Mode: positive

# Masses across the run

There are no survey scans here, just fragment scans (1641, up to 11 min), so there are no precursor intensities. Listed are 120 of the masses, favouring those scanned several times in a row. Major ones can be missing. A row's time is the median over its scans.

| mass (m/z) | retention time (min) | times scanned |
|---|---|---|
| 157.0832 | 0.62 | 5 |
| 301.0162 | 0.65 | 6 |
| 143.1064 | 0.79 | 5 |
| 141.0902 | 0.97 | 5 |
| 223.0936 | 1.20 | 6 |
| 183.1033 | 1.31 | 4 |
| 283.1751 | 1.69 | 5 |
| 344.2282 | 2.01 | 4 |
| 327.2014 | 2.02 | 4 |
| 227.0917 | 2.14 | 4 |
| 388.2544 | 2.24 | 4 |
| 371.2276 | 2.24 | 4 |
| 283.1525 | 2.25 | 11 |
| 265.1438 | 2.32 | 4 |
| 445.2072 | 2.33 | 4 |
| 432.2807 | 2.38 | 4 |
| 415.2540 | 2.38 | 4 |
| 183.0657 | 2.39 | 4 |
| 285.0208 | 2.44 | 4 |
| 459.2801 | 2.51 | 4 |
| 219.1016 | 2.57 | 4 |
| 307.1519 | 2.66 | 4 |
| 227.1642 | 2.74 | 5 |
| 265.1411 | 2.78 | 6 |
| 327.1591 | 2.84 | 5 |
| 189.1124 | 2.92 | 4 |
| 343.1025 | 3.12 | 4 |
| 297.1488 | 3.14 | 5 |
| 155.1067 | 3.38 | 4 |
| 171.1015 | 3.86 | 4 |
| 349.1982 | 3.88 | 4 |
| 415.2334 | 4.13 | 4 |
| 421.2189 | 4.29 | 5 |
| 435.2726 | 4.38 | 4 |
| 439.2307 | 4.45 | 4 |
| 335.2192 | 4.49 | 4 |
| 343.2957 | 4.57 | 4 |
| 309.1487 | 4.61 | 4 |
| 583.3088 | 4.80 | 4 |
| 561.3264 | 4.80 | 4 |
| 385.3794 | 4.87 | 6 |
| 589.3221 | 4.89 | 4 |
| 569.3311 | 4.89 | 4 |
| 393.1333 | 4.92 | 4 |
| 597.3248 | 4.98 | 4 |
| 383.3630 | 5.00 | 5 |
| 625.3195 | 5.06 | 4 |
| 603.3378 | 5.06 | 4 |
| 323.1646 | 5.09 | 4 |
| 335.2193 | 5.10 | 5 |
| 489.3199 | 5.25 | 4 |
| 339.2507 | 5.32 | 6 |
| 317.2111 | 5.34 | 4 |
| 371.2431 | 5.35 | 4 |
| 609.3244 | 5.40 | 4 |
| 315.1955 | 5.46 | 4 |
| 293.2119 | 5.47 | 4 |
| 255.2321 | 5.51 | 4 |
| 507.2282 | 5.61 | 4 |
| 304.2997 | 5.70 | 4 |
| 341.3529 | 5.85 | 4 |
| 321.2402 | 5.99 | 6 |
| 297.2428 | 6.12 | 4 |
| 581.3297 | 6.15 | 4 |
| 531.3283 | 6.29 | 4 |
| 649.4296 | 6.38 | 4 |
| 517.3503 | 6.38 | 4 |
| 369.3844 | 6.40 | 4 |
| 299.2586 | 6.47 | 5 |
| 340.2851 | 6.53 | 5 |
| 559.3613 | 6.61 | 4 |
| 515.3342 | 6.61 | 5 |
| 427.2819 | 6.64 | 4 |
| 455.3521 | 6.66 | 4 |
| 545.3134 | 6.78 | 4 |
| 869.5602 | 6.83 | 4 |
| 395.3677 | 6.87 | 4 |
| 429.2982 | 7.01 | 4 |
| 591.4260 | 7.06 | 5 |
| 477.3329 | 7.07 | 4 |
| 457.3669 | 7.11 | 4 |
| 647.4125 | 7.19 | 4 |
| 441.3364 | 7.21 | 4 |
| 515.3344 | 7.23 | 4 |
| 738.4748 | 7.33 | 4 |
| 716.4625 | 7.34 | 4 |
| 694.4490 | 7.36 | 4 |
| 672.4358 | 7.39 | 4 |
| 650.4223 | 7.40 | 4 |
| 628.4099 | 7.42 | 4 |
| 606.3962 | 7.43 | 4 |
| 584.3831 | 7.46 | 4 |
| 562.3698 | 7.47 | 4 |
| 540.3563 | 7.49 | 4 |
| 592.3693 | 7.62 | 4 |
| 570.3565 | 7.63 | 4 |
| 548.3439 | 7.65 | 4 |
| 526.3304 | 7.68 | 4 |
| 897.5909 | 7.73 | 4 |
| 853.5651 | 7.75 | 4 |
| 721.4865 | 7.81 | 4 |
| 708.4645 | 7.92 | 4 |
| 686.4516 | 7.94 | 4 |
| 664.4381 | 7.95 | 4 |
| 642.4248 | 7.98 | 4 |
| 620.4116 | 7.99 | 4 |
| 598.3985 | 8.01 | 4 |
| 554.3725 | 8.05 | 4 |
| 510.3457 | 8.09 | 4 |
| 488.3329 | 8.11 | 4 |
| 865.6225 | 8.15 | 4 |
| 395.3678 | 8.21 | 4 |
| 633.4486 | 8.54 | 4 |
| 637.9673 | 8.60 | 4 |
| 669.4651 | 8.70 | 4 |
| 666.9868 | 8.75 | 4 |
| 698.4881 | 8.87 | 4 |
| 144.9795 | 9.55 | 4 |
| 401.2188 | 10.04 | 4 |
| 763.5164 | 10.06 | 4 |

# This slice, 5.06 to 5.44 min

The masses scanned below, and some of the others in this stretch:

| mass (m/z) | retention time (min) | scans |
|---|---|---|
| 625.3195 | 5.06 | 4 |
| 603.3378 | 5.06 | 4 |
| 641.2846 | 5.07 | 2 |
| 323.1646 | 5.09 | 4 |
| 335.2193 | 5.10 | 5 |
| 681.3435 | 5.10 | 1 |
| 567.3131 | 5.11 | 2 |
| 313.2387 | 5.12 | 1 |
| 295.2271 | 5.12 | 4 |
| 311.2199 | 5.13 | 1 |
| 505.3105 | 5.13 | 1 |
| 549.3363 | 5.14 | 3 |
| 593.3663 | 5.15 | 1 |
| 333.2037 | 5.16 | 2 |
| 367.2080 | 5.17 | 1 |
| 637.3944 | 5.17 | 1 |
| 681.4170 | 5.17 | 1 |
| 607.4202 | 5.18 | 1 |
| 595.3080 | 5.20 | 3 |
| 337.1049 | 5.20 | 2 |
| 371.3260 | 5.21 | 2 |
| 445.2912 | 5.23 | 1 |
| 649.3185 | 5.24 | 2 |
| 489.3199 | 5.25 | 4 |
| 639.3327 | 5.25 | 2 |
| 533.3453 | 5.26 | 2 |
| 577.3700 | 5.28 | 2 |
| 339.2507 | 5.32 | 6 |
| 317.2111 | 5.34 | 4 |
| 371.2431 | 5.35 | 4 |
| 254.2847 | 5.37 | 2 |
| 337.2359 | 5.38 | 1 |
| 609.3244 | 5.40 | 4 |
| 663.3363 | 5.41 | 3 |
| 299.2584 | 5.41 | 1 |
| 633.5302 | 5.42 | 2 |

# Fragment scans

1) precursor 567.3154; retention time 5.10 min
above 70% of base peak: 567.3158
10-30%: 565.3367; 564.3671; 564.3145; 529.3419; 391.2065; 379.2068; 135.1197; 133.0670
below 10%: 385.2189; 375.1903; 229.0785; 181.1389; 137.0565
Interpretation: Ion formula probably C28H48NaO10+. This scan alone may not settle the call.

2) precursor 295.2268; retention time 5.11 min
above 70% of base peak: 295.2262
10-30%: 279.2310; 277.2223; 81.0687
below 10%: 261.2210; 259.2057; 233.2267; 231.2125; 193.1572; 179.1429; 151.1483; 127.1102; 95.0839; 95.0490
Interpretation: Ion formula probably C18H31O3+.

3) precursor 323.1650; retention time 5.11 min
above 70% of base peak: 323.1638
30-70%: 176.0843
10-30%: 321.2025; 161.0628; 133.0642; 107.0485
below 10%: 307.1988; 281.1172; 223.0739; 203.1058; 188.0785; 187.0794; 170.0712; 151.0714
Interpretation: Ion formula probably C21H23O3+. This scan alone may not settle the call.

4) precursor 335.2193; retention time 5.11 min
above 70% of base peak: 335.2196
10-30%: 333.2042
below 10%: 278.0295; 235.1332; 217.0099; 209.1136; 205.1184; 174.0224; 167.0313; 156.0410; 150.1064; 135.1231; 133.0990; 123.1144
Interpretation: Ion formula probably C18H32NaO4+.

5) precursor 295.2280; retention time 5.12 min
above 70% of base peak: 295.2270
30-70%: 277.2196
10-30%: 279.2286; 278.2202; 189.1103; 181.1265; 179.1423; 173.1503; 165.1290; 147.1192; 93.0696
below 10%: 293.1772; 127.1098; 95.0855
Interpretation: Composition C18H31O3+; not identified further. This scan alone may not settle the call.

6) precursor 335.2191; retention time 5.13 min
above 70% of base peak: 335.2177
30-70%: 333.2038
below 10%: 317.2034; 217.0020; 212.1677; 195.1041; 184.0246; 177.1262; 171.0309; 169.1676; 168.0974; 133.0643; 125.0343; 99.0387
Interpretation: Likely formula C18H32O4 ([M+Na]+, ion C18H32NaO4+).

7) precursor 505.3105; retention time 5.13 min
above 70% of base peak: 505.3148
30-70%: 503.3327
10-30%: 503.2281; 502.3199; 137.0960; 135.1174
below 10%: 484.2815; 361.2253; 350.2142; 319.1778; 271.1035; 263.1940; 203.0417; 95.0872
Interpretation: By mass alone: 137.0960 C9H13O+.

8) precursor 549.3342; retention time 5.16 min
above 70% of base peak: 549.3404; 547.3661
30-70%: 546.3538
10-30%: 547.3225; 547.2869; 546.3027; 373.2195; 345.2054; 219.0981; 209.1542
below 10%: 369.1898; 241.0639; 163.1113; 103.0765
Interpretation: By mass alone: 163.1113 C11H15O+.

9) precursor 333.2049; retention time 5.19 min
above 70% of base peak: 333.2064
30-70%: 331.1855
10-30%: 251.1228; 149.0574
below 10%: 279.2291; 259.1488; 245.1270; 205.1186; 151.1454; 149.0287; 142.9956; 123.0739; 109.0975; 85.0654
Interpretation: Ion formula probably C20H29O4+. This spectrum alone may not be enough to confirm it.

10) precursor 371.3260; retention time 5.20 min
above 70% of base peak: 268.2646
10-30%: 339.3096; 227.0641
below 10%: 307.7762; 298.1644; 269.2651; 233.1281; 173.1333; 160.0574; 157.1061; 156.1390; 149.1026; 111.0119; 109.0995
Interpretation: Composition C21H43N2O3+; not identified further. This scan alone may not settle the call.

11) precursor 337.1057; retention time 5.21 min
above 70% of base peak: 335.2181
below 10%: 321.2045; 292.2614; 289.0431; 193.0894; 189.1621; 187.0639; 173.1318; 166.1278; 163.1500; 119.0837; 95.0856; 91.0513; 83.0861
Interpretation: By mass alone: 95.0856 C7H11+, 83.0861 C6H11+.

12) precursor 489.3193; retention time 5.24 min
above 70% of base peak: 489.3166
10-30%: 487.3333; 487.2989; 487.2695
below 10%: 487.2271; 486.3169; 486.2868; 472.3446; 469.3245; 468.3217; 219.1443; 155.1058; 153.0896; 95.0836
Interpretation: No annotation.

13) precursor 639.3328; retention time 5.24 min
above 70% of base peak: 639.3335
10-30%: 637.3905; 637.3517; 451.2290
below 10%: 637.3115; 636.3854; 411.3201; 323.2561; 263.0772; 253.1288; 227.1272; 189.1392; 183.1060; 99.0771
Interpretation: Ion formula probably C31H52NaO12+. This scan alone may not settle the call.

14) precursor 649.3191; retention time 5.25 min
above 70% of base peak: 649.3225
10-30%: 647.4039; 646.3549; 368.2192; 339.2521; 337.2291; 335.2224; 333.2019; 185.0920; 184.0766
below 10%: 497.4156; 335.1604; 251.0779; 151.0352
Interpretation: No confident match or formula.

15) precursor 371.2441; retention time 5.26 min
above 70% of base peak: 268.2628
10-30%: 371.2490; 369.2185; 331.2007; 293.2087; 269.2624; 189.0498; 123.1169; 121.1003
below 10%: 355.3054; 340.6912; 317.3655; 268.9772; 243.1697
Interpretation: Ion formula probably C20H35O6+. This scan alone may not settle the call. Much of the strong signal is not assigned to this ion.

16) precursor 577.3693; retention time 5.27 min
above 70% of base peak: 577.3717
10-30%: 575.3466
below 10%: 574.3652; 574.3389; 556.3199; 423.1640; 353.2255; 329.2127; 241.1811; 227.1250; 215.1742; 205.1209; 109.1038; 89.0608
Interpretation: Unknown.

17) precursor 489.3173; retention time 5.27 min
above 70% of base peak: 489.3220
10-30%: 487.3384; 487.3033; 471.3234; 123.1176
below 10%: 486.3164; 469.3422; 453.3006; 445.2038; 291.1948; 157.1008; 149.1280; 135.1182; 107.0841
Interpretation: By mass alone: 157.1008 C12H13+, 149.1280 C6H17N2O2+.

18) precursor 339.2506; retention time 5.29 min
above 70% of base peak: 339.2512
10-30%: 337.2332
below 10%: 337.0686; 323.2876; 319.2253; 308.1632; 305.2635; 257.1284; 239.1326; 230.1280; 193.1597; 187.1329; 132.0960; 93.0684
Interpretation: Ion formula probably C18H36NaO4+.

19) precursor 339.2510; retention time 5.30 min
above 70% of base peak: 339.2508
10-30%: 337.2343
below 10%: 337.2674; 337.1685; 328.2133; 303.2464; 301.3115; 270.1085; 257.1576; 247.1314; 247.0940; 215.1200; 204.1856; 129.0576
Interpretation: Ion formula probably C20H35O4+. This scan alone may not settle the call.

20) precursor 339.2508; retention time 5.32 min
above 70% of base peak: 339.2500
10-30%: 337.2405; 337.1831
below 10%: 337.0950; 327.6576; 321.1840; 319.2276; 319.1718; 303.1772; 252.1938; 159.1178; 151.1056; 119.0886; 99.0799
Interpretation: Ion formula probably C18H36NaO4+. This scan alone may not settle the call.

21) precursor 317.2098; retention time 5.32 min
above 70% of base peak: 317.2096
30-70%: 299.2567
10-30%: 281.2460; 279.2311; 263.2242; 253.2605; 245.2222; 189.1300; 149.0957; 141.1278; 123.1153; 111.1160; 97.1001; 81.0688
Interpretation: Composition C20H29O3+; not identified further. This scan alone may not settle the call.

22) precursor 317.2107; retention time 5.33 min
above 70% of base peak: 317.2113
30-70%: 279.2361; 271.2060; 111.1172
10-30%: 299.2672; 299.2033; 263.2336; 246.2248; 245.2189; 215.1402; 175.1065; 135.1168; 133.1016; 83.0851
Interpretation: Likely formula C20H28O3 ([M+H]+, ion C20H29O3+). Much of the strong signal is not assigned to this ion.

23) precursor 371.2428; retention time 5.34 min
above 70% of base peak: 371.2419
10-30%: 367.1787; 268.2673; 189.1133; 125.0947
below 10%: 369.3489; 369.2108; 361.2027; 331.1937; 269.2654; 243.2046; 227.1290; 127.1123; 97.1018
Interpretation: Ion formula probably C20H35O6+. This scan alone may not settle the call.

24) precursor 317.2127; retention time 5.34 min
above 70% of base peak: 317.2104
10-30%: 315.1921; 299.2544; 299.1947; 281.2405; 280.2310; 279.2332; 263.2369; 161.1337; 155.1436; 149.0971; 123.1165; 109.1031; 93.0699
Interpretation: Composition C20H29O3+; not identified further. This scan alone may not settle the call. Much of the strong signal is not assigned to this ion.

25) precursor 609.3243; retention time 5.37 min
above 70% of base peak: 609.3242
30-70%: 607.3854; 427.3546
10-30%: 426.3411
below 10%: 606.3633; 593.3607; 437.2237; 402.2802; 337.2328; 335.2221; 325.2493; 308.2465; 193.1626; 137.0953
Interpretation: Ion formula probably C30H50NaO11+. This ion alone may not settle the call.

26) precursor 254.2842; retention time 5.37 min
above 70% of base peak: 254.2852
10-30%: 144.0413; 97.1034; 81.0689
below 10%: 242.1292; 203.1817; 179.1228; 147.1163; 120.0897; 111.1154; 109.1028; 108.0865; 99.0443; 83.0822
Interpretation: Ion formula probably C17H36N+.

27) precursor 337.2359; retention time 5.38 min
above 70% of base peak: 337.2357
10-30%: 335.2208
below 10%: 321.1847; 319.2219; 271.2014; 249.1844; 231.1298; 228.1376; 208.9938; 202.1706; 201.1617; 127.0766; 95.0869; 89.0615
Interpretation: Unknown.

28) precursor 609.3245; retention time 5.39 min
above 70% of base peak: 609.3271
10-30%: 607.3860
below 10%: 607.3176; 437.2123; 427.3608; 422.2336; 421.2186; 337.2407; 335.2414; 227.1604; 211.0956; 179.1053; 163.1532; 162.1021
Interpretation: Ion formula probably C30H50NaO11+. This ion alone may not settle the call.

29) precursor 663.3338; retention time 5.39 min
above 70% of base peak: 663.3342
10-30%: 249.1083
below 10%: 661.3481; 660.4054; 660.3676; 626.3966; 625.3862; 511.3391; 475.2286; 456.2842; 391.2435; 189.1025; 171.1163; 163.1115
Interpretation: Ion formula probably C33H52NaO12+. This scan alone may not settle the call.

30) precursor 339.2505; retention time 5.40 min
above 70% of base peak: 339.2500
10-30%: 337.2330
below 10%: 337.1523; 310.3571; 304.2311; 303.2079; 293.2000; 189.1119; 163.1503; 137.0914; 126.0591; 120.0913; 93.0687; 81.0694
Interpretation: Ion formula probably C18H36NaO4+.

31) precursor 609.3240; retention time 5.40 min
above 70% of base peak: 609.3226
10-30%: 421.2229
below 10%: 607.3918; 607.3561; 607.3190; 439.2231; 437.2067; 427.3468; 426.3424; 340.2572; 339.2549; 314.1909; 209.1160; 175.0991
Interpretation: Ion formula probably C30H50NaO11+. This ion alone may not settle the call.

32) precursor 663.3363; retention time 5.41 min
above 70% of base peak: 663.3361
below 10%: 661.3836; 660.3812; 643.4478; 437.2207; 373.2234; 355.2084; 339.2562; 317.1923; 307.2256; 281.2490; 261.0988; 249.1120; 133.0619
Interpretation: Ion formula probably C33H52NaO12+. This scan alone may not settle the call.

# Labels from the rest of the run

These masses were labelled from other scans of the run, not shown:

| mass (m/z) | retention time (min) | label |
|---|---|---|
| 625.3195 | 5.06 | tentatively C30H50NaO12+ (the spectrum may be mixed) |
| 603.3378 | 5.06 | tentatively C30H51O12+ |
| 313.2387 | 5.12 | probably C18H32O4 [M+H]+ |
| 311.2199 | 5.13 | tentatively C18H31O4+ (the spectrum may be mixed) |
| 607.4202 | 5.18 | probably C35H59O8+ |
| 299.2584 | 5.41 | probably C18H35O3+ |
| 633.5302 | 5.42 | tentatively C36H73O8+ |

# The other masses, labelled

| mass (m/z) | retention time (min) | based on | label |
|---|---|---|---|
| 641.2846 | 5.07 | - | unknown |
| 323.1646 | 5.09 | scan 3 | tentatively C21H23O3+ |
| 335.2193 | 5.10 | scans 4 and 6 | probably C18H32O4 [M+Na]+ |
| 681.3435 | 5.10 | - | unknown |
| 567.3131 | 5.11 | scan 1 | tentatively C28H48NaO10+ |
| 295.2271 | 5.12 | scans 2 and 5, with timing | probably [M+H-H2O]+ of the molecule that gives 313.2387 (C18H32O4) |
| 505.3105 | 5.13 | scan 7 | unknown |
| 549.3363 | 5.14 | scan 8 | unknown |
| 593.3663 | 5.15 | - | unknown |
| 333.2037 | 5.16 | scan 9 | tentatively C20H29O4+ |
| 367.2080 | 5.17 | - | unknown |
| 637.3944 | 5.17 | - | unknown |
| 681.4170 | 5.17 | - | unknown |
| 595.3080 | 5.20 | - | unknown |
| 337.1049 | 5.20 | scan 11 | unknown |
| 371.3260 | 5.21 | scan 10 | probably C21H43N2O3+ |
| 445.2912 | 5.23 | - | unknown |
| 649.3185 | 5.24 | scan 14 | unknown |
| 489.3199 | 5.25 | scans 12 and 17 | unknown |
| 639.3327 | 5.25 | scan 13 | tentatively C31H52NaO12+ |
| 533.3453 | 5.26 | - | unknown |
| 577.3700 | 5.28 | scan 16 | unknown |
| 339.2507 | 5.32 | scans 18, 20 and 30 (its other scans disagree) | tentatively C18H36NaO4+ |
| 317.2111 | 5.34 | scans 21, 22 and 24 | probably C20H28O3 [M+H]+ (the spectrum may be mixed) |
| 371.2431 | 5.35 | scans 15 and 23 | tentatively C20H35O6+ (the spectrum may be mixed) |
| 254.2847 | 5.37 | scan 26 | tentatively C17H36N+ |
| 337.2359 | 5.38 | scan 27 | unknown |
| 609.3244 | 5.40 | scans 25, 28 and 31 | tentatively C30H50NaO11+ |
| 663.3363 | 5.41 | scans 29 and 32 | tentatively C33H52NaO12+ |

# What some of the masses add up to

- At 5.12 min, 2 masses probably come from one molecule, C18H32O4: 313.2387 [M+H]+ and 295.2271 [M+H-H2O]+.